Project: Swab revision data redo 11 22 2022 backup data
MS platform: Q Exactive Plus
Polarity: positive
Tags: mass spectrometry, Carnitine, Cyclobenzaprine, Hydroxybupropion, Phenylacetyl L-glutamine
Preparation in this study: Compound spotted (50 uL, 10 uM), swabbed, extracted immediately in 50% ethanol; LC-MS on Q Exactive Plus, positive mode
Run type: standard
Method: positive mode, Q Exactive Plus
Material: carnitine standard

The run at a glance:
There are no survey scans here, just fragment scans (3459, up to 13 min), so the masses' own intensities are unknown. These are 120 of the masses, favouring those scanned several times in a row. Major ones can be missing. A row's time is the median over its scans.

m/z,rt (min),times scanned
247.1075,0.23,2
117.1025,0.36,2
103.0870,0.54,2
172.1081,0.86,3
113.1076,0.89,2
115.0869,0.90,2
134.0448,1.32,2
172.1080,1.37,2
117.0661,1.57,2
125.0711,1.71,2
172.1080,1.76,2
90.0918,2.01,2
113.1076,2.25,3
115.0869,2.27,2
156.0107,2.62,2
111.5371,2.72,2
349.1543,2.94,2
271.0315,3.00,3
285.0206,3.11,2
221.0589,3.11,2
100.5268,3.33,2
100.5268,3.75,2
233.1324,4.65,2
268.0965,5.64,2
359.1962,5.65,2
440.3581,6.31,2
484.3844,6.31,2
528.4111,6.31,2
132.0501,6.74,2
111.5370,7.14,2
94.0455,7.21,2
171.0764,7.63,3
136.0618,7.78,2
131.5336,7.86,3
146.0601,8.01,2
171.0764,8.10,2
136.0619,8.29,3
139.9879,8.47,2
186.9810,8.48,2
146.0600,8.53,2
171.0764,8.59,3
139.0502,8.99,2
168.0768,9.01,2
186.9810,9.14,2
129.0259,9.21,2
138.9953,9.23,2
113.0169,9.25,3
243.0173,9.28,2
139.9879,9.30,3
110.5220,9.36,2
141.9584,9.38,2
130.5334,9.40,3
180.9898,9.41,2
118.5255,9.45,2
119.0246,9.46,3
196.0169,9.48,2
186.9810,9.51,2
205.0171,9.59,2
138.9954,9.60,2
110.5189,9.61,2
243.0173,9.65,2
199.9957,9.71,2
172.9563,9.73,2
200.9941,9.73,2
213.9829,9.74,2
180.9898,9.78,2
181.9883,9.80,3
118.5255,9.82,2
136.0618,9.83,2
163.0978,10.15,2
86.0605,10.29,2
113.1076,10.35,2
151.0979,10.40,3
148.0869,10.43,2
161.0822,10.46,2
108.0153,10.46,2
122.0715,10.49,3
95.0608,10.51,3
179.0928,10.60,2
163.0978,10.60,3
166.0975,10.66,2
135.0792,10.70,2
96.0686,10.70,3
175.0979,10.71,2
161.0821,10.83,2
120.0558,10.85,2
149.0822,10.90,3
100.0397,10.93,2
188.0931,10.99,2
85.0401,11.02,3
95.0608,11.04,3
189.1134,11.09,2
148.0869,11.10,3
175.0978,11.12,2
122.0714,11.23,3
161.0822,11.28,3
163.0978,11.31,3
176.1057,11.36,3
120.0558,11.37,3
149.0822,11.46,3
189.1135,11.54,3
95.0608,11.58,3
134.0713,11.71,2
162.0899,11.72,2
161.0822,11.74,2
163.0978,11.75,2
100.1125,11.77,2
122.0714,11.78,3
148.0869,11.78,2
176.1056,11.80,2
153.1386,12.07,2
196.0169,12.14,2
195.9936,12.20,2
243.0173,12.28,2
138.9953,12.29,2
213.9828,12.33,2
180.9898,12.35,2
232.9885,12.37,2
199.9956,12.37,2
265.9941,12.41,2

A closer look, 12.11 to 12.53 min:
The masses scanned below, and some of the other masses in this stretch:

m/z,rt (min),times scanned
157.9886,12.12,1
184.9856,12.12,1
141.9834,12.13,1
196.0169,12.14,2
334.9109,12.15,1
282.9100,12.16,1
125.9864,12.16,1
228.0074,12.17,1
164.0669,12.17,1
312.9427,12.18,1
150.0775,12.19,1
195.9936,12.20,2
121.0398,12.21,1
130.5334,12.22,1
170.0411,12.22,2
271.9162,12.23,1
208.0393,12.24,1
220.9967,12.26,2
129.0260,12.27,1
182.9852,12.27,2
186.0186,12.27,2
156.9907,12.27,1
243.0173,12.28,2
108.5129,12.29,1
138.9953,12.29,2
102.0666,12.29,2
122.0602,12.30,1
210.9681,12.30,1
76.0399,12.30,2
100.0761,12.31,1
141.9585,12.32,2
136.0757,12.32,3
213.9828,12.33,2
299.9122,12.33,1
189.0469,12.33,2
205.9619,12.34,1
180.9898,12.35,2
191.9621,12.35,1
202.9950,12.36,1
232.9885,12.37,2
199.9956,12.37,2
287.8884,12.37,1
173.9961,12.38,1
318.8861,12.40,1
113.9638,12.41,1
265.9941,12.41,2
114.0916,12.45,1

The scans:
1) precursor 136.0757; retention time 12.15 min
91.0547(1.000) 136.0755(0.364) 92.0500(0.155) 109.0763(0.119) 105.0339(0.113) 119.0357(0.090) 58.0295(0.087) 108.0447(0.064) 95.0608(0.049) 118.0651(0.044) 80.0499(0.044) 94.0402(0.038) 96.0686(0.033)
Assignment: Ion formula C8H10NO+; adduct and structure open.
Peak assignments:
- 58.0295 C2H4NO+ (C6H6 lost)
- 80.0499 C5H6N+ (C3H4O lost)
- 91.0547 C7H7+ (CH3NO lost)
- 92.0500 C6H6N+ (C2H4O lost)
- 105.0339 C7H5O+ (CH5N lost)
- 108.0447 C6H6NO+ (C2H4 lost)
- 118.0651 C8H8N+ (H2O lost)
- 136.0755 C8H10NO+ precursor

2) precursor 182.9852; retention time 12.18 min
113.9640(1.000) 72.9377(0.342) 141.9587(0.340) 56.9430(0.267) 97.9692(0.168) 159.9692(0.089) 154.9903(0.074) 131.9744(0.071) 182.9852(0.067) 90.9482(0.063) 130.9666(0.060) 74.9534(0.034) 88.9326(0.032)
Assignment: Reads as inorganic or metal-containing ion.

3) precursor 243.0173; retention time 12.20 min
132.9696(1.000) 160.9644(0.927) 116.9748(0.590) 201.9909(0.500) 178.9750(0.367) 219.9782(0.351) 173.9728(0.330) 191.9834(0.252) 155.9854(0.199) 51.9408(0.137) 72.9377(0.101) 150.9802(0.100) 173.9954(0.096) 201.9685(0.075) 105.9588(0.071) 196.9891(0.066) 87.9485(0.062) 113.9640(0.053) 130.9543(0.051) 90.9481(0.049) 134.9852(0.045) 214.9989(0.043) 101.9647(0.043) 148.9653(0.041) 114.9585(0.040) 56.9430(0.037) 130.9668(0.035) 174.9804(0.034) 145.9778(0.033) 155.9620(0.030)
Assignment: Reads as inorganic or metal-containing ion.

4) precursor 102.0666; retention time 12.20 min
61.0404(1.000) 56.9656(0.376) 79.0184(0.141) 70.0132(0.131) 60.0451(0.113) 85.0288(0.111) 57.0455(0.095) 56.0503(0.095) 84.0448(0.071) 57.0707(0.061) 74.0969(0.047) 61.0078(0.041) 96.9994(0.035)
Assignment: Ion formula probably C3H8N3O+. This spectrum alone may not be enough to confirm it.
Peak assignments:
- 57.0455 C2H5N2+ (CH3NO lost)
- 60.0451 C2H6NO+ (CH2N2 lost)

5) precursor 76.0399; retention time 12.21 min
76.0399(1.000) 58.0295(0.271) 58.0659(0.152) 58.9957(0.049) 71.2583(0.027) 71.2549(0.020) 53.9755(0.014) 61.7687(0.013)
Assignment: Likely formula C2H5NO2 ([M+H]+, ion C2H6NO2+).
Peak assignments:
- 58.0295 C2H4NO+ (H2O lost)
- 76.0399 C2H6NO2+ precursor
Chance of each structure for C2H5NO2 [M+H]+:
- Glycine, NCC(=O)O (39%)
- 2-hydroxyacetamide, NC(=O)CO (3%)
- none of these (58%)

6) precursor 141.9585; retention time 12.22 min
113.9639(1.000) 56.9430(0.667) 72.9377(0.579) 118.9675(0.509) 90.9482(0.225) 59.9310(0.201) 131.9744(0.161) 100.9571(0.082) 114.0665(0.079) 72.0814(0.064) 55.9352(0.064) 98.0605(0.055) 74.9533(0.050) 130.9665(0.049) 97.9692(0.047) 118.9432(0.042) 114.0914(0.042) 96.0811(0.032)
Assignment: Reads as inorganic or metal-containing ion.

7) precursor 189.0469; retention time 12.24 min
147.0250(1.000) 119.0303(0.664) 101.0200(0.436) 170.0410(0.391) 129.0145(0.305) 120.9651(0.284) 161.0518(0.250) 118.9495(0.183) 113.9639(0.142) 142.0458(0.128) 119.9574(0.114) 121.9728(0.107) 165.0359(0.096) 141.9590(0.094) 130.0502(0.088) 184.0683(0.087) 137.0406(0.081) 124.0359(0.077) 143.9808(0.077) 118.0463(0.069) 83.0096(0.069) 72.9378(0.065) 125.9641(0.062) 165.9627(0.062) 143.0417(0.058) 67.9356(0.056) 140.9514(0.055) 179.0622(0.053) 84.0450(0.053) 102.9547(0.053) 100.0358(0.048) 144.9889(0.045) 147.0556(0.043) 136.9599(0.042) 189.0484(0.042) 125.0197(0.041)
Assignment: Precursor loses CO to 161.0518. By mass alone: 130.0502 C5H8NO3+.

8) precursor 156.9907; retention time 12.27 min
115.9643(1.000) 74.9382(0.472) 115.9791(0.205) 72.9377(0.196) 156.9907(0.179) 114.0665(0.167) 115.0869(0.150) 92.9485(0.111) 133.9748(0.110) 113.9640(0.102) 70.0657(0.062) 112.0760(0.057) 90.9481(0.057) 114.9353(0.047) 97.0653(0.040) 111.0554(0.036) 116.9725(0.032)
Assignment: Reads as inorganic or metal-containing ion.

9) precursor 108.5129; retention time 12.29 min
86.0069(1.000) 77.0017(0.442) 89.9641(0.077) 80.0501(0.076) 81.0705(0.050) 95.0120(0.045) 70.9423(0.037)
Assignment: Unknown.

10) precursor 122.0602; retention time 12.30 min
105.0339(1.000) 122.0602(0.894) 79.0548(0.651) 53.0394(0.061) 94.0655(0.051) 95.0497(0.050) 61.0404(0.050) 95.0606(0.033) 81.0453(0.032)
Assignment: Ion formula C7H8NO+; adduct and structure open.
Peak assignments:
- 53.0394 C4H5+ (C3H3NO lost)
- 79.0548 C6H7+ (HNCO lost)
- 94.0655 C6H8N+ (CO lost)
- 95.0497 C6H7O+ (HCN lost)
- 105.0339 C7H5O+ (NH3 lost)
- 122.0602 C7H8NO+ precursor

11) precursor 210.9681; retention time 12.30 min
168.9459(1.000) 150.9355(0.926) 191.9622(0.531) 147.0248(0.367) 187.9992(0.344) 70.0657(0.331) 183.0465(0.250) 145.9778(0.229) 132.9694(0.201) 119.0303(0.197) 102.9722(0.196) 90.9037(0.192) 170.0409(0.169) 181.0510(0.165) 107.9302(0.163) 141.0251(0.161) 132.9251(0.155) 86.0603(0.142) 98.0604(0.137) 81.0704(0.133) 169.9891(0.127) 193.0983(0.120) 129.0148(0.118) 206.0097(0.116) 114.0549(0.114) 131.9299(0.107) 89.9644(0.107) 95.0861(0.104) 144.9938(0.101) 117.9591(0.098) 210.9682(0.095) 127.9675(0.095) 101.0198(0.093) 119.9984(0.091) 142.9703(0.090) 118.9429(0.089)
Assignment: Unassigned.

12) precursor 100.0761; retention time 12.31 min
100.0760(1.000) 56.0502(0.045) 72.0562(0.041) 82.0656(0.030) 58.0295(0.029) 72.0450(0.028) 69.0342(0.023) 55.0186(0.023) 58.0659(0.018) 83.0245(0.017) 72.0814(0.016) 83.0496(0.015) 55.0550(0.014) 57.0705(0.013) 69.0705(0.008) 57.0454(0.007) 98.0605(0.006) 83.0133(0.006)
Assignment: Ion formula C5H10NO+; adduct and structure open.
Peak assignments:
- 55.0186 C3H3O+ (C2H7N lost)
- 55.0550 C4H7+ (CH3NO lost)
- 56.0502 C3H6N+ (C2H4O lost)
- 57.0705 C4H9+ (HNCO lost)
- 58.0295 C2H4NO+ (C3H6 lost)
- 58.0659 C3H8N+ (C2H2O lost)
- 69.0342 C4H5O+ (CH5N lost)
- 72.0450 C3H6NO+ (C2H4 lost)
- 72.0814 C4H10N+ (CO lost)
- 82.0656 C5H8N+ (H2O lost)
- 83.0496 C5H7O+ (NH3 lost)
- 100.0760 C5H10NO+ precursor

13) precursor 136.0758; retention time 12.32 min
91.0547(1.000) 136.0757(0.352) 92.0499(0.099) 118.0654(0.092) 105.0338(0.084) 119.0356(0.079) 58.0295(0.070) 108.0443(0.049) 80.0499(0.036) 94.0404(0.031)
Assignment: Ion formula C8H10NO+; adduct and structure open. Likely class: Benzene and substituted derivatives.
Peak assignments:
- 58.0295 C2H4NO+ (C6H6 lost)
- 91.0547 C7H7+ (CH3NO lost)
- 92.0499 C6H6N+ (C2H4O lost)
- 105.0338 C7H5O+ (CH5N lost)
- 108.0443 C6H6NO+ (C2H4 lost)
- 118.0654 C8H8N+ (H2O lost)
- 136.0757 C8H10NO+ precursor

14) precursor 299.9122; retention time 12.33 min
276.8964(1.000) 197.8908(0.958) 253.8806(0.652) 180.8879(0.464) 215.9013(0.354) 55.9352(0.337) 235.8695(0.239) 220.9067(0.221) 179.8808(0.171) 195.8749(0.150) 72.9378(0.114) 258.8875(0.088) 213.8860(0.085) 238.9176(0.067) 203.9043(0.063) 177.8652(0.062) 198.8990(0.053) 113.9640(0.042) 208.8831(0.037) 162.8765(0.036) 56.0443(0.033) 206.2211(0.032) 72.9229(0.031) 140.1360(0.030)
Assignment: Reads as inorganic or metal-containing ion.

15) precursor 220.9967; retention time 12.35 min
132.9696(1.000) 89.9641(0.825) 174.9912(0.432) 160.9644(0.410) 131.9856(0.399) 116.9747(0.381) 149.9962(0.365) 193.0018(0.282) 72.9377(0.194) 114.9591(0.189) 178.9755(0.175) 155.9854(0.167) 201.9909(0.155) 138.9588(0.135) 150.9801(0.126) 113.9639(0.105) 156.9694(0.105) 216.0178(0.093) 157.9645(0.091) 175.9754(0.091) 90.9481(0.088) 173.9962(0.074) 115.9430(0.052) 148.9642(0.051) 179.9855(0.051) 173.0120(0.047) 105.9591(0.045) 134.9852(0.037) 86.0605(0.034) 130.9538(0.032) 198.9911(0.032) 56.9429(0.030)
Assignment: Reads as inorganic or metal-containing ion.

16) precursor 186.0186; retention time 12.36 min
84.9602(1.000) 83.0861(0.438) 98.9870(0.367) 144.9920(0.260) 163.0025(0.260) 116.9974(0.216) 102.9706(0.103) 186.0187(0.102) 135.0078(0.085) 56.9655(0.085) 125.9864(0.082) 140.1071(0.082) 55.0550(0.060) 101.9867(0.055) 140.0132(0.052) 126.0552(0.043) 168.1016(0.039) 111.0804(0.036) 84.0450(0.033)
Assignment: Unknown.

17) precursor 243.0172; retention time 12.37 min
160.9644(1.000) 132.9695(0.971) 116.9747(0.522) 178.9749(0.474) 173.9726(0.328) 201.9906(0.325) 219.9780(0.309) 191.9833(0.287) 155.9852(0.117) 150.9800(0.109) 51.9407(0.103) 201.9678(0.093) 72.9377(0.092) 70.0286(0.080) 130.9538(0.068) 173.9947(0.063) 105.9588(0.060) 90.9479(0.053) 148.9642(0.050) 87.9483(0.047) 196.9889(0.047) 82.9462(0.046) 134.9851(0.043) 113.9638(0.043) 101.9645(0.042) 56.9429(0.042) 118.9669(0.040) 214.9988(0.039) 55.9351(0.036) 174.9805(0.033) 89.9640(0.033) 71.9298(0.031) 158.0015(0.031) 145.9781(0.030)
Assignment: Reads as inorganic or metal-containing ion.

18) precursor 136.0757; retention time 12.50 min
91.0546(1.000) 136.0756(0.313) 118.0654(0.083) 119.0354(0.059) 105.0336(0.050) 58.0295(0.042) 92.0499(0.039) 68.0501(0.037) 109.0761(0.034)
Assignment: Ion formula C8H10NO+; adduct and structure open.
Peak assignments:
- 58.0295 C2H4NO+ (C6H6 lost)
- 91.0546 C7H7+ (CH3NO lost)
- 105.0336 C7H5O+ (CH5N lost)
- 118.0654 C8H8N+ (H2O lost)
- 136.0756 C8H10NO+ precursor

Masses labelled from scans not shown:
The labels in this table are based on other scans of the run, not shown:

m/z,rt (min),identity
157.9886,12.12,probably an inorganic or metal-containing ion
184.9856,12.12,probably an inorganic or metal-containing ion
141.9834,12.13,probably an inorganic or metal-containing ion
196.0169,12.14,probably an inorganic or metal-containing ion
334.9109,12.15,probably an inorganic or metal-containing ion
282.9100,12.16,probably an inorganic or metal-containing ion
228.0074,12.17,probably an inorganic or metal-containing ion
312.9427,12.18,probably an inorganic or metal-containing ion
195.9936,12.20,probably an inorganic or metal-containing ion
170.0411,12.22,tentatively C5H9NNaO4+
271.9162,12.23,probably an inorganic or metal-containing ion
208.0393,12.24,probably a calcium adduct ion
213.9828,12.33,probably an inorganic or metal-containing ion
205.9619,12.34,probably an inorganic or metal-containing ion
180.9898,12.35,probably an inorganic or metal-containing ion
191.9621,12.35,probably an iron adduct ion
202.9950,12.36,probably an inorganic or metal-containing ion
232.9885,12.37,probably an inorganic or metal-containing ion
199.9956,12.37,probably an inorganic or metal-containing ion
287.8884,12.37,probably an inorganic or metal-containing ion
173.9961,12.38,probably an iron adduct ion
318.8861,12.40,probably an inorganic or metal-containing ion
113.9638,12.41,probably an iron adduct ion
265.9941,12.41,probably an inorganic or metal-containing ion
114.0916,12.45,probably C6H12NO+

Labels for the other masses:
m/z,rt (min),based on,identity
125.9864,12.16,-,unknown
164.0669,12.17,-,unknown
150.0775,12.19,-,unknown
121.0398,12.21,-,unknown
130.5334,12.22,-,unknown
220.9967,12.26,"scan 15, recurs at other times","probably an inorganic or metal-containing ion (perhaps background, or a peak's tail)"
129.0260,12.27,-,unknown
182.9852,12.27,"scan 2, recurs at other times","probably an inorganic or metal-containing ion (perhaps background, or a peak's tail)"
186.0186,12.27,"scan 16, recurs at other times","unknown (perhaps background, or a peak's tail)"
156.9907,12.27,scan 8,probably an inorganic or metal-containing ion
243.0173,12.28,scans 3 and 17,probably an inorganic or metal-containing ion
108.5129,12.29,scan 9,unknown
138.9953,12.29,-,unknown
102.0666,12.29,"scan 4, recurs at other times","tentatively C3H8N3O+ (perhaps background, or a peak's tail)"
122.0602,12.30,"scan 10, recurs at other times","C7H8NO+ (perhaps background, or a peak's tail)"
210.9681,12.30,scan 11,unknown
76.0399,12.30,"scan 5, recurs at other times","probably C2H5NO2 [M+H]+ (perhaps background, or a peak's tail)"
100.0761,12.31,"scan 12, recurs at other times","C5H10NO+ (perhaps background, or a peak's tail)"
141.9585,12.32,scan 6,probably an inorganic or metal-containing ion
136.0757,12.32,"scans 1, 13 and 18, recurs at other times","C8H10NO+ (perhaps background, or a peak's tail)"
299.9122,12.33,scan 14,probably an inorganic or metal-containing ion
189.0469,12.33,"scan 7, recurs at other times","unknown (perhaps background, or a peak's tail)"